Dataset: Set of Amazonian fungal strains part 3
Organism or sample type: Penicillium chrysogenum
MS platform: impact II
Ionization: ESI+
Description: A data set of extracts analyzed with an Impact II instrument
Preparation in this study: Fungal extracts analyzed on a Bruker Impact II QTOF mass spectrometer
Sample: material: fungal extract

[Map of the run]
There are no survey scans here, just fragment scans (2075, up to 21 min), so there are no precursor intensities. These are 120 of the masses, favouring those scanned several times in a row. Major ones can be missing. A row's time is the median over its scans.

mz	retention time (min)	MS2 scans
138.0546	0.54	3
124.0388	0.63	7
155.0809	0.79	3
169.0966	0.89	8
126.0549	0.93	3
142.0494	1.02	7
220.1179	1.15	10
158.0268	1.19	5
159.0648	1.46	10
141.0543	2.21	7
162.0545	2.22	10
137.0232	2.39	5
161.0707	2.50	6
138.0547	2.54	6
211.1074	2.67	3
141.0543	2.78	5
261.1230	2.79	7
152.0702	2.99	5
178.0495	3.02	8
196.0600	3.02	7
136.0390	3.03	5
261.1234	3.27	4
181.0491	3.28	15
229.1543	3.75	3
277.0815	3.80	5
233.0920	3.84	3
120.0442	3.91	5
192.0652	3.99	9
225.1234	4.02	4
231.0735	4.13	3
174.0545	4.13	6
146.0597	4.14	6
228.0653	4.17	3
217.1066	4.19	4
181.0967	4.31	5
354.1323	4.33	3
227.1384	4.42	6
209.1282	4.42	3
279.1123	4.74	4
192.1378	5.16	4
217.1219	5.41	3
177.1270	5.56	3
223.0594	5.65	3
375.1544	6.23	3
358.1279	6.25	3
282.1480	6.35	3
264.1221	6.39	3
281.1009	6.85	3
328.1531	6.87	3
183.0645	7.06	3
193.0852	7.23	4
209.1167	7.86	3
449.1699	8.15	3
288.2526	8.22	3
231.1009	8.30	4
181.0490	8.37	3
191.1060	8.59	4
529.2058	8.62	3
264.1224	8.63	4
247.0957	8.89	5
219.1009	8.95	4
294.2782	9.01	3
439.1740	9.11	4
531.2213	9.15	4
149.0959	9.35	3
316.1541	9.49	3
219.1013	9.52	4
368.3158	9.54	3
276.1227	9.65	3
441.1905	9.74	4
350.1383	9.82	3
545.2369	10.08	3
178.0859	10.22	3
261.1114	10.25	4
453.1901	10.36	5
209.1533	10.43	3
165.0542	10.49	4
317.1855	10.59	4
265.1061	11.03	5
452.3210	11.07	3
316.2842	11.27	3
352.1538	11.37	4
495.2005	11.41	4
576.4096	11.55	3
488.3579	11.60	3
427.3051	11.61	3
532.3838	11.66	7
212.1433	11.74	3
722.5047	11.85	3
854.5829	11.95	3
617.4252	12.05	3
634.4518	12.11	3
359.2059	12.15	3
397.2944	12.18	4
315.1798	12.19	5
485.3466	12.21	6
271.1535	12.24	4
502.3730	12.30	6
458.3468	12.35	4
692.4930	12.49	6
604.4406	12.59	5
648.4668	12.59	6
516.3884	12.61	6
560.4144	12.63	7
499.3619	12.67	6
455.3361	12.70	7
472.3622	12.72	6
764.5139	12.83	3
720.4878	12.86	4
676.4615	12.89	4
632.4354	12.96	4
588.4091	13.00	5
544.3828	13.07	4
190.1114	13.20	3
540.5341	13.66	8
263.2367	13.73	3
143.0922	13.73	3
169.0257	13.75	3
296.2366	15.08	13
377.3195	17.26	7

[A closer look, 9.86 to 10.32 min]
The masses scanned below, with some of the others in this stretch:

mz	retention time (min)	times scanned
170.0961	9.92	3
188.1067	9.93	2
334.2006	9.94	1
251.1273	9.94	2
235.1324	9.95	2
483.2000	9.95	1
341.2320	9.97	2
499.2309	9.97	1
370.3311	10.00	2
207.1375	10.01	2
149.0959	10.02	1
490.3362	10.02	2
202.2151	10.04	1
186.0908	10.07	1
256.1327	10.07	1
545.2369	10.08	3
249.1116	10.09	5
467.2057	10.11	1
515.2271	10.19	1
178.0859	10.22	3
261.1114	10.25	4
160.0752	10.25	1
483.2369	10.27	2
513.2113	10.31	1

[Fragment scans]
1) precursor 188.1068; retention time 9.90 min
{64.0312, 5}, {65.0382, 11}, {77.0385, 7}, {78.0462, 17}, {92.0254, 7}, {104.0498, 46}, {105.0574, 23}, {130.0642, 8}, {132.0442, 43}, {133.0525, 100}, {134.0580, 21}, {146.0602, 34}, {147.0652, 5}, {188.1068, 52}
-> Composition C12H14NO+; not identified further.
Annotated peaks:
188.1068 = precursor
146.0602 = C9H8NO+ (C3H6 lost)
133.0525 = C8H7NO+•
132.0442 = C8H6NO+ (C4H8 lost)
105.0574 = C7H7N+•
104.0498 = C7H6N+ (C5H8O lost)
78.0462 = C6H6+•
77.0385 = C6H5+
65.0382 = C5H5+

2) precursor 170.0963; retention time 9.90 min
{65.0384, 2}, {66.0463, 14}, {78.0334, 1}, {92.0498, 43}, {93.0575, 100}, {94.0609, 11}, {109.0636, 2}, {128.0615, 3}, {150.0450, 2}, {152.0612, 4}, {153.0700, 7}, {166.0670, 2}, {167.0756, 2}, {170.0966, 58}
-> Composition C12H12N+; not identified further. Class: Benzene and substituted derivatives.
Annotated peaks:
170.0966 = precursor
153.0700 = C12H9+ (NH3 lost)
93.0575 = C6H7N+•
92.0498 = C6H6N+ (C6H6 lost)

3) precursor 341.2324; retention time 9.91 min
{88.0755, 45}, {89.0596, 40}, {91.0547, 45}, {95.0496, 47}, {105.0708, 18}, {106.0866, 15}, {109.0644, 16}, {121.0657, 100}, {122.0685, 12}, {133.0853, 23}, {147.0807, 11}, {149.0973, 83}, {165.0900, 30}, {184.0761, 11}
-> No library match. Formula: undetermined. By mass alone: 121.0657 C8H9O+, 106.0866 C4H12NO2+, 105.0708 C8H9+, 95.0496 C6H7O+, 91.0547 C7H7+, 89.0596 C4H9O2+, 88.0755 C4H10NO+. Possible markers: 91.0547 (benzyl or tropylium), 89.0596 (polyethylene glycol unit).

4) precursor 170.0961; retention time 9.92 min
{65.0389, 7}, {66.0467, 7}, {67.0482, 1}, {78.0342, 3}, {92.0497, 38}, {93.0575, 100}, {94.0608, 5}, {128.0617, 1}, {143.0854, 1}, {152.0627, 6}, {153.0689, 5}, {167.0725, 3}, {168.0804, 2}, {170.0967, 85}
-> [M+H]+, C12H11N, c1ccc(Nc2ccccc2)cc1, Diphenylamine [level 2].
Annotated peaks:
170.0967 = precursor
93.0575 = C6H7N+•
92.0497 = C6H6N+ (C6H6 lost)
65.0389 = C5H5+

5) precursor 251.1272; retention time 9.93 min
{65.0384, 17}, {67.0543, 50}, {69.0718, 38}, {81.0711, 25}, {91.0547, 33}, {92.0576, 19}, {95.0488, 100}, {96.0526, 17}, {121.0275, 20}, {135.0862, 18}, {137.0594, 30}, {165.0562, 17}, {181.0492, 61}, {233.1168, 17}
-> Composition C14H19O4+; not identified further.
Chance of each structure for C14H18O4 [M+H]+:
Vertinolide, CC=CC=CC(=O)CCC1(C)OC(=O)C(C)=C1O, p=7%
CC=CC=CC(=O)CCC1(C)OC(O)=C(C)C1=O, p=6%
something else, p=87%
Annotated peaks:
233.1168 = C14H17O3+ (H2O lost)
181.0492 = C9H9O4+ (C5H10 lost)
137.0594 = C8H9O2+
95.0488 = C6H7O+
91.0547 = C7H7+
67.0543 = C5H7+
65.0384 = C5H5+

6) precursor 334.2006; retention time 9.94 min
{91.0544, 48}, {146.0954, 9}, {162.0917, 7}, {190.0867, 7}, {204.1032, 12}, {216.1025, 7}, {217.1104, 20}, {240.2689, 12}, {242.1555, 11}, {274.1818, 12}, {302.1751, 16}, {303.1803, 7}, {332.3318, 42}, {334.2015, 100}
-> Tentative composition C19H28NO4+.
Annotated peaks:
334.2015 = precursor
302.1751 = C18H24NO3+ (CH4O lost)
274.1818 = C17H24NO2+ (C2H4O2 lost)
242.1555 = C16H20NO+ (C3H8O3 lost)
217.1104 = C13H15NO2+•
216.1025 = C13H14NO2+
204.1032 = C12H14NO2+
190.0867 = C11H12NO2+
162.0917 = C10H12NO+
91.0544 = C7H7+

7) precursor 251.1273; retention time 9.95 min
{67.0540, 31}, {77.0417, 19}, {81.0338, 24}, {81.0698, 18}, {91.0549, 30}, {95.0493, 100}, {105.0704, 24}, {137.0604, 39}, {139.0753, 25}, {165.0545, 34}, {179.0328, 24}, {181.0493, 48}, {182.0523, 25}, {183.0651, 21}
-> Composition C14H19O4+; not identified further.
Annotated peaks:
183.0651 = C9H11O4+ (C5H8 lost)
181.0493 = C9H9O4+ (C5H10 lost)
165.0545 = C9H9O3+ (C5H10O lost)
139.0753 = C8H11O2+
137.0604 = C8H9O2+
105.0704 = C8H9+
95.0493 = C6H7O+
91.0549 = C7H7+
81.0698 = C6H9+
81.0338 = C5H5O+
67.0540 = C5H7+

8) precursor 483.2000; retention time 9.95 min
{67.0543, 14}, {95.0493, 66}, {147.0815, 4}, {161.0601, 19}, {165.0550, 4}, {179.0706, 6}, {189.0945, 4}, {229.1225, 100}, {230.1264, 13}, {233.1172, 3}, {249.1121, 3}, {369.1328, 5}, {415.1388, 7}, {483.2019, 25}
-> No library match. Formula candidates: C28H27N4O4+, score 0.10. By mass alone: 67.0543 C5H7+.

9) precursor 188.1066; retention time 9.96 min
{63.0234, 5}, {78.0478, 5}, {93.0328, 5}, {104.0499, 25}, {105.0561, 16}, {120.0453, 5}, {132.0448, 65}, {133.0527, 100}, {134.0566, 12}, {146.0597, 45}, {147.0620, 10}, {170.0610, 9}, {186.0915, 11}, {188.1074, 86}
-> Composition C12H14NO+; not identified further.
Annotated peaks:
188.1074 = precursor
146.0597 = C9H8NO+ (C3H6 lost)
133.0527 = C8H7NO+•
132.0448 = C8H6NO+ (C4H8 lost)
120.0453 = C7H6NO+ (C5H8 lost)
104.0499 = C7H6N+ (C5H8O lost)
93.0328 = C6H5O+ (C6H9N lost)
63.0234 = C5H3+

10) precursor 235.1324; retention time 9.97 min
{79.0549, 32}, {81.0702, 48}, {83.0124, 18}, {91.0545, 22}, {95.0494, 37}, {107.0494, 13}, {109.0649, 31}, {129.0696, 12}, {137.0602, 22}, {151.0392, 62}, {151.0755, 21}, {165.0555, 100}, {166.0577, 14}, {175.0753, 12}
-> Likely formula C14H18O3 ([M+H]+, ion C14H19O3+).
Annotated peaks:
175.0753 = C11H11O2+ (C3H8O lost)
165.0555 = C9H9O3+ (C5H10 lost)
151.0755 = C9H11O2+ (C5H8O lost)
151.0392 = C8H7O3+ (C6H12 lost)
137.0602 = C8H9O2+ (C6H10O lost)
129.0696 = C10H9+
109.0649 = C7H9O+
107.0494 = C7H7O+
95.0494 = C6H7O+
91.0545 = C7H7+
83.0124 = C4H3O2+
81.0702 = C6H9+
79.0549 = C6H7+

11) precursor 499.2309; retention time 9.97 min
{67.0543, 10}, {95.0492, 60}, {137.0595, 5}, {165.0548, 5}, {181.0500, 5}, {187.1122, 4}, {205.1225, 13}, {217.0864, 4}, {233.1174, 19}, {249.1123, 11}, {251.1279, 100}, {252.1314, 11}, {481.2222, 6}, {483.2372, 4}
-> Composition C28H35O8+; not identified further.
Annotated peaks:
481.2222 = C28H33O7+ (H2O lost)
251.1279 = C14H19O4+
249.1123 = C14H17O4+
233.1174 = C14H17O3+
205.1225 = C13H17O2+
181.0500 = C9H9O4+
165.0548 = C9H9O3+
137.0595 = C8H9O2+
95.0492 = C6H7O+
67.0543 = C5H7+

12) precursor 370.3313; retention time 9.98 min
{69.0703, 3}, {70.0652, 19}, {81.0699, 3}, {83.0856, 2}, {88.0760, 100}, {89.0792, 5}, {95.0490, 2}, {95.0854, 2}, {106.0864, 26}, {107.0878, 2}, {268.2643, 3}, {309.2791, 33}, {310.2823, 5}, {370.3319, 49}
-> Probably FA 18:1 amide of diethanolamine, C22H43NO3, as [M+H]+.
Annotated peaks:
370.3319 = precursor
309.2791 = C20H37O2+ (C2H7NO lost)
106.0864 = C4H12NO2+
88.0760 = C4H10NO+
70.0652 = C4H8N+

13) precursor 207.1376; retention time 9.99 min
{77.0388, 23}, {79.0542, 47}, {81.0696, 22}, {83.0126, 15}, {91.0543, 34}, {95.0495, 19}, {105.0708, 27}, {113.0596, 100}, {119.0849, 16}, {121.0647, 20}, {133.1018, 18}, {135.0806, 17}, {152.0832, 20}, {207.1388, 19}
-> Likely formula C13H18O2 ([M+H]+, ion C13H19O2+).
Annotated peaks:
207.1388 = precursor
152.0832 = C9H12O2+•
135.0806 = C9H11O+ (C4H8O lost)
133.1018 = C10H13+ (C3H6O2 lost)
121.0647 = C8H9O+ (C5H10O lost)
119.0849 = C9H11+ (C4H8O2 lost)
113.0596 = C6H9O2+ (C7H10 lost)
105.0708 = C8H9+
95.0495 = C6H7O+
91.0543 = C7H7+
83.0126 = C4H3O2+
81.0696 = C6H9+
79.0542 = C6H7+
77.0388 = C6H5+

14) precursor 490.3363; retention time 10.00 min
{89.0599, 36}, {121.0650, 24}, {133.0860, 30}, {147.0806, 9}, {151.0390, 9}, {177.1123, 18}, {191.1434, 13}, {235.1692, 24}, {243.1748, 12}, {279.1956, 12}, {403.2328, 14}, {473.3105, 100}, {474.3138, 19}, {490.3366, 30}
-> Likely formula C25H44O8 ([M+NH4]+, ion C25H48NO8+).
Chance of each structure for C25H44O8 [M+NH4]+:
CCC(C)(C)c1ccc(OCCOCCOCCOCCOCCOCCOCCO)cc1 (in silico), p=12%
something else, p=88%
Annotated peaks:
490.3366 = precursor
473.3105 = C25H45O8+ (NH3 lost)
403.2328 = C20H35O8+ (C5H13N lost)
243.1748 = C17H23O+
235.1692 = C15H23O2+
191.1434 = C13H19O+
177.1123 = C8H17O4+
151.0390 = C8H7O3+
147.0806 = C10H11O+
133.0860 = C6H13O3+
121.0650 = C8H9O+
89.0599 = C4H9O2+

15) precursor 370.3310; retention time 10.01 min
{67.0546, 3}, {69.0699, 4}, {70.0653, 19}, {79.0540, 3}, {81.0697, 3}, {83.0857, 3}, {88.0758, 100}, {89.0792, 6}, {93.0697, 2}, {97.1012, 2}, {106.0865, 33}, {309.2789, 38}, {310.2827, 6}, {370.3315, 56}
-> Probably FA 18:1 amide of diethanolamine, C22H43NO3, as [M+H]+.
Annotated peaks:
370.3315 = precursor
309.2789 = C20H37O2+ (C2H7NO lost)
106.0865 = C4H12NO2+
88.0758 = C4H10NO+
70.0653 = C4H8N+

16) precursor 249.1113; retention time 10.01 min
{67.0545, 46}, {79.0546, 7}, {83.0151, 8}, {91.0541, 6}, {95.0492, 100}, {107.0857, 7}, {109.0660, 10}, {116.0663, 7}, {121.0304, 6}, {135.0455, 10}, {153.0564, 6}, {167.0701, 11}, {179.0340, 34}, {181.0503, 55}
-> Composition C14H17O4+; not identified further.
Annotated peaks:
181.0503 = C9H9O4+ (C5H8 lost)
179.0340 = C9H7O4+ (C5H10 lost)
167.0701 = C9H11O3+ (C5H6O lost)
107.0857 = C8H11+
95.0492 = C6H7O+
91.0541 = C7H7+
79.0546 = C6H7+
67.0545 = C5H7+

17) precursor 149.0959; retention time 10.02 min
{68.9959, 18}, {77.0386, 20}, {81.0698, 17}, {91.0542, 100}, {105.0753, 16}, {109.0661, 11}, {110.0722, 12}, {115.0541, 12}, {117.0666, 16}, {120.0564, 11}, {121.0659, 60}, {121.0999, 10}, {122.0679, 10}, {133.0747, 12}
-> Composition C10H13O+; not identified further.
Chance of each structure for C10H12O [M+H]+:
Anethole, CC=Cc1ccc(OC)cc1, p=10%
4'-Ethylacetophenone, CCc1ccc(C(C)=O)cc1, p=3%
something else, p=87%
Annotated peaks:
120.0564 = C8H8O+•
115.0541 = C9H7+
91.0542 = C7H7+ (C3H6O lost)
81.0698 = C6H9+ (C4H4O lost)
77.0386 = C6H5+ (C4H8O lost)

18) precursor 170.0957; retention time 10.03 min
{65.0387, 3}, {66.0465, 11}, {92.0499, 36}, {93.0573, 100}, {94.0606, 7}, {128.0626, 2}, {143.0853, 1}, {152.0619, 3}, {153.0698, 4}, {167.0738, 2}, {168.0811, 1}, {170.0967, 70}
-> C12H11N, seen as [M+H]+. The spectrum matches Diphenylamine, c1ccc(Nc2ccccc2)cc1 (MSI level 2).
Annotated peaks:
170.0967 = precursor
153.0698 = C12H9+ (NH3 lost)
93.0573 = C6H7N+•
92.0499 = C6H6N+ (C6H6 lost)
65.0387 = C5H5+

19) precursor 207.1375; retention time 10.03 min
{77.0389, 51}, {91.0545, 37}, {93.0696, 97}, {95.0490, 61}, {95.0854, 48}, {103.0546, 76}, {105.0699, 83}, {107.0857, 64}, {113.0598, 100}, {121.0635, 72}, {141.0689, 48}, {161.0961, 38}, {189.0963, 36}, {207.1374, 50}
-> Composition C13H19O2+; not identified further.
Annotated peaks:
207.1374 = precursor
161.0961 = C11H13O+ (C2H6O lost)
113.0598 = C6H9O2+ (C7H10 lost)
107.0857 = C8H11+
105.0699 = C8H9+
103.0546 = C8H7+
95.0854 = C7H11+
95.0490 = C6H7O+
93.0696 = C7H9+
91.0545 = C7H7+
77.0389 = C6H5+

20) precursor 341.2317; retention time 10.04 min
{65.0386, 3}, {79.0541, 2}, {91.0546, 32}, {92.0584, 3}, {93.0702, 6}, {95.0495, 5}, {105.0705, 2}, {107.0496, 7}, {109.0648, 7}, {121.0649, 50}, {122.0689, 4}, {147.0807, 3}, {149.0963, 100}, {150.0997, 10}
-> Tentative composition C19H33O5+.
Annotated peaks:
149.0963 = C10H13O+
121.0649 = C8H9O+
109.0648 = C7H9O+
107.0496 = C7H7O+
95.0495 = C6H7O+
93.0702 = C7H9+
91.0546 = C7H7+

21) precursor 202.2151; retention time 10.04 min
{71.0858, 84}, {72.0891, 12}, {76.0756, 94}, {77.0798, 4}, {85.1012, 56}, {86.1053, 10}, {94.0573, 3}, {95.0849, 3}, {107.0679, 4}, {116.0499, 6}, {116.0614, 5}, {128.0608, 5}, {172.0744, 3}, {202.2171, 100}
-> Likely formula C12H27NO ([M+H]+, ion C12H28NO+).
Annotated peaks:
202.2171 = precursor
85.1012 = C6H13+
76.0756 = C3H10NO+
71.0858 = C5H11+

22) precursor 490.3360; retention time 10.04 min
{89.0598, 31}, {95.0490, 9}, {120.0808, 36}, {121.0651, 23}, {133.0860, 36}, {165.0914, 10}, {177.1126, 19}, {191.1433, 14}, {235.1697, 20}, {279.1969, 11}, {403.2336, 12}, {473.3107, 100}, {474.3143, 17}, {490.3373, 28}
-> Composition C25H48NO8+; not identified further.
Annotated peaks:
490.3373 = precursor
473.3107 = C25H45O8+ (NH3 lost)
403.2336 = C20H35O8+ (C5H13N lost)
235.1697 = C15H23O2+
191.1433 = C13H19O+
177.1126 = C8H17O4+
165.0914 = C10H13O2+
133.0860 = C6H13O3+
121.0651 = C8H9O+
95.0490 = C6H7O+
89.0598 = C4H9O2+

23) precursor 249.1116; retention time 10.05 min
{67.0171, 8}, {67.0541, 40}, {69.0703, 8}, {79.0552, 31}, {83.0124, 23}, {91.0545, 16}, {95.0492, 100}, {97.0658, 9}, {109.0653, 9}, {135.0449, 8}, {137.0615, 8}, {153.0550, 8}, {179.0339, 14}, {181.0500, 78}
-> Likely formula C14H16O4 ([M+H]+, ion C14H17O4+).
Annotated peaks:
181.0500 = C9H9O4+ (C5H8 lost)
179.0339 = C9H7O4+ (C5H10 lost)
153.0550 = C8H9O3+ (C6H8O lost)
135.0449 = C8H7O2+
109.0653 = C7H9O+
97.0658 = C6H9O+
95.0492 = C6H7O+
91.0545 = C7H7+
83.0124 = C4H3O2+
79.0552 = C6H7+
69.0703 = C5H9+
67.0541 = C5H7+
67.0171 = C4H3O+

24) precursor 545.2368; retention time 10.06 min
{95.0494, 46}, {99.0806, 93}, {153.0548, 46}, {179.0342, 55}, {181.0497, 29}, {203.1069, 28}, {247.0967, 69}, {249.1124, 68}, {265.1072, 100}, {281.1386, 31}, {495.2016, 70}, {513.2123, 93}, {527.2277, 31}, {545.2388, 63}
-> Likely formula C29H36O10 ([M+H]+, ion C29H37O10+).
Annotated peaks:
545.2388 = precursor
527.2277 = C29H35O9+ (H2O lost)
513.2123 = C28H33O9+ (CH4O lost)
495.2016 = C28H31O8+
281.1386 = C15H21O5+
265.1072 = C14H17O5+
249.1124 = C14H17O4+
247.0967 = C14H15O4+
203.1069 = C13H15O2+
181.0497 = C9H9O4+
179.0342 = C9H7O4+
153.0548 = C8H9O3+
99.0806 = C6H11O+
95.0494 = C6H7O+

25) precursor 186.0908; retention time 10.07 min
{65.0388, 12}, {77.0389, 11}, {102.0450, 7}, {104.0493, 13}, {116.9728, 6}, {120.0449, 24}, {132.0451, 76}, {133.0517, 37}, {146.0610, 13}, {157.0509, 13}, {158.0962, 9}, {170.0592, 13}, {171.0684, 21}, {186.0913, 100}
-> Composition C12H12NO+; not identified further.
Annotated peaks:
186.0913 = precursor
171.0684 = C11H9NO+•
170.0592 = C11H8NO+ (CH4 lost)
158.0962 = C11H12N+ (CO lost)
146.0610 = C9H8NO+ (C3H4 lost)
133.0517 = C8H7NO+•
132.0451 = C8H6NO+ (C4H6 lost)
120.0449 = C7H6NO+ (C5H6 lost)
104.0493 = C7H6N+ (C5H6O lost)
77.0389 = C6H5+
65.0388 = C5H5+

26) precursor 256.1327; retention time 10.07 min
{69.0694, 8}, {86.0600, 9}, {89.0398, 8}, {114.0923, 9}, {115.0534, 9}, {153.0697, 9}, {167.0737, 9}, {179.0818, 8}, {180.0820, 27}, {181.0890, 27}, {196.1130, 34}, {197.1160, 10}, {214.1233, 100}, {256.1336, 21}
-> Likely formula C16H17NO2 ([M+H]+, ion C16H18NO2+).
Chance of each structure for C16H17NO2 [M+H]+:
N-hydroxy-N-[2-methyl-4-(2-methylphenyl)phenyl]acetamide, CC(=O)N(O)c1ccc(-c2ccccc2C)cc1C, p=5%
CC(=O)Nc1ccc(-c2cccc(O)c2C)cc1C (in silico), p=4%
CC(=O)Nc1c(C)cc(-c2ccccc2C)cc1O (in silico), p=3%
something else, p=88%
Annotated peaks:
256.1336 = precursor
214.1233 = C14H16NO+ (C2H2O lost)
196.1130 = C14H14N+ (C2H4O2 lost)
181.0890 = C13H11N+•
153.0697 = C12H9+
115.0534 = C9H7+
114.0923 = C6H12NO+
86.0600 = C4H8NO+
69.0694 = C5H9+

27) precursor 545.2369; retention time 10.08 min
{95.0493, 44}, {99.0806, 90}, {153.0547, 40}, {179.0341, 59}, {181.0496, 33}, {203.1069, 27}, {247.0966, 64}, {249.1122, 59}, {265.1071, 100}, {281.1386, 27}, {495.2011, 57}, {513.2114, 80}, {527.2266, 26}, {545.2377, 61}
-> Likely formula C29H36O10 ([M+H]+, ion C29H37O10+).
Annotated peaks:
545.2377 = precursor
527.2266 = C29H35O9+ (H2O lost)
513.2114 = C28H33O9+ (CH4O lost)
495.2011 = C28H31O8+
281.1386 = C15H21O5+
265.1071 = C14H17O5+
249.1122 = C14H17O4+
247.0966 = C14H15O4+
203.1069 = C13H15O2+
181.0496 = C9H9O4+
179.0341 = C9H7O4+
153.0547 = C8H9O3+
99.0806 = C6H11O+
95.0493 = C6H7O+

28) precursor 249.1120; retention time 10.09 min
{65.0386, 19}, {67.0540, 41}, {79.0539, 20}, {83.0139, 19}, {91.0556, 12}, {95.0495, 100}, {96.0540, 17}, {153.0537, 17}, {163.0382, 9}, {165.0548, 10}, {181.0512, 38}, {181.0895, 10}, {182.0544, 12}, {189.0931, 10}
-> Composition C14H17O4+; not identified further.
Annotated peaks:
165.0548 = C9H9O3+ (C5H8O lost)
163.0382 = C9H7O3+ (C5H10O lost)
95.0495 = C6H7O+
79.0539 = C6H7+
67.0540 = C5H7+
65.0386 = C5H5+

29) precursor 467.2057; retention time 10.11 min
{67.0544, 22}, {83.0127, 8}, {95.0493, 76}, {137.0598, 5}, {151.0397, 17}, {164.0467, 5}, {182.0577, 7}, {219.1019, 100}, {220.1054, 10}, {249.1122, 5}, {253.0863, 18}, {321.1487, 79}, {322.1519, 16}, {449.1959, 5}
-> Likely formula C27H30O7 ([M+H]+, ion C27H31O7+).
Annotated peaks:
449.1959 = C27H29O6+ (H2O lost)
321.1487 = C21H21O3+
253.0863 = C16H13O3+
249.1122 = C14H17O4+
219.1019 = C13H15O3+
151.0397 = C8H7O3+
137.0598 = C8H9O2+
95.0493 = C6H7O+
83.0127 = C4H3O2+
67.0544 = C5H7+

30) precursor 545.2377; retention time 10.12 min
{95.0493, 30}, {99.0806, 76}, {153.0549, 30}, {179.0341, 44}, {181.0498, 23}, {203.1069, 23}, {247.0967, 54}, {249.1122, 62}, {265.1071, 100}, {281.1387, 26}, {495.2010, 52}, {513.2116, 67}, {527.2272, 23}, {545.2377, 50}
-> Likely formula C29H36O10 ([M+H]+, ion C29H37O10+).
Annotated peaks:
545.2377 = precursor
527.2272 = C29H35O9+ (H2O lost)
513.2116 = C28H33O9+ (CH4O lost)
495.2010 = C28H31O8+
281.1387 = C15H21O5+
265.1071 = C14H17O5+
249.1122 = C14H17O4+
247.0967 = C14H15O4+
203.1069 = C13H15O2+
181.0498 = C9H9O4+
179.0341 = C9H7O4+
153.0549 = C8H9O3+
99.0806 = C6H11O+
95.0493 = C6H7O+

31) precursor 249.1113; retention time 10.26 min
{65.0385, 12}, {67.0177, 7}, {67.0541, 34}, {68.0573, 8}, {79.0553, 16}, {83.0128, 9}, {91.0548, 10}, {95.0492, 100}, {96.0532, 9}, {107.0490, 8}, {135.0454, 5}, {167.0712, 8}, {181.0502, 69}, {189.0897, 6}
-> Composition C14H17O4+; not identified further.
Annotated peaks:
181.0502 = C9H9O4+ (C5H8 lost)
167.0712 = C9H11O3+ (C5H6O lost)
107.0490 = C7H7O+
95.0492 = C6H7O+
91.0548 = C7H7+
83.0128 = C4H3O2+
79.0553 = C6H7+
67.0541 = C5H7+
67.0177 = C4H3O+
65.0385 = C5H5+

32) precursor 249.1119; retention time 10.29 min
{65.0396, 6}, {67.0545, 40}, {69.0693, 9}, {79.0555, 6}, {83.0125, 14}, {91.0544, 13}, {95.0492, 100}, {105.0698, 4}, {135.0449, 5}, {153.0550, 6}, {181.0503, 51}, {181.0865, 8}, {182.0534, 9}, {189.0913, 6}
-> Composition C14H17O4+; not identified further.
Annotated peaks:
189.0913 = C12H13O2+ (C2H4O2 lost)
181.0865 = C10H13O3+ (C4H4O lost)
181.0503 = C9H9O4+ (C5H8 lost)
153.0550 = C8H9O3+ (C6H8O lost)
135.0449 = C8H7O2+
105.0698 = C8H9+
95.0492 = C6H7O+
91.0544 = C7H7+
83.0125 = C4H3O2+
69.0693 = C5H9+
67.0545 = C5H7+
65.0396 = C5H5+

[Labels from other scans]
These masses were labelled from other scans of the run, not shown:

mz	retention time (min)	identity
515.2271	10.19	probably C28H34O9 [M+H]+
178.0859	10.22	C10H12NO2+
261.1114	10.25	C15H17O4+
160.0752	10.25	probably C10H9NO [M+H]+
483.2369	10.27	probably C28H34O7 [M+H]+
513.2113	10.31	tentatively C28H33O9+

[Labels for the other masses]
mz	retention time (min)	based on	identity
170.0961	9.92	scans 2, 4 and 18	putatively Diphenylamine, C12H11N [M+H]+
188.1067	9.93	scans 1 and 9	C12H14NO+
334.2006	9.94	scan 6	tentatively C19H28NO4+
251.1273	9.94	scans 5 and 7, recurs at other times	C14H19O4+ (perhaps background, or a peak's tail)
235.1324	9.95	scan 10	probably C14H18O3 [M+H]+
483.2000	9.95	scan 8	unknown
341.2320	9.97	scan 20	tentatively C19H33O5+
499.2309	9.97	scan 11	C28H35O8+
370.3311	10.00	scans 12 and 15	likely FA 18:1 amide of diethanolamine, C22H43NO3 [M+H]+, usually a lab contaminant
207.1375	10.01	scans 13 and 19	probably C13H18O2 [M+H]+
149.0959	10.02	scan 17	C10H13O+
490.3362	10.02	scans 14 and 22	probably C25H44O8 [M+NH4]+
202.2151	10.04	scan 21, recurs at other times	probably C12H27NO [M+H]+ (perhaps background, or a peak's tail)
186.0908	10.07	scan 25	C12H12NO+
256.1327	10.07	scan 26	probably C16H17NO2 [M+H]+
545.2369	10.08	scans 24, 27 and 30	probably C29H36O10 [M+H]+
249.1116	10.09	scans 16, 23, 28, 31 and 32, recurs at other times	probably C14H16O4 [M+H]+ (perhaps background, or a peak's tail)
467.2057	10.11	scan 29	probably C27H30O7 [M+H]+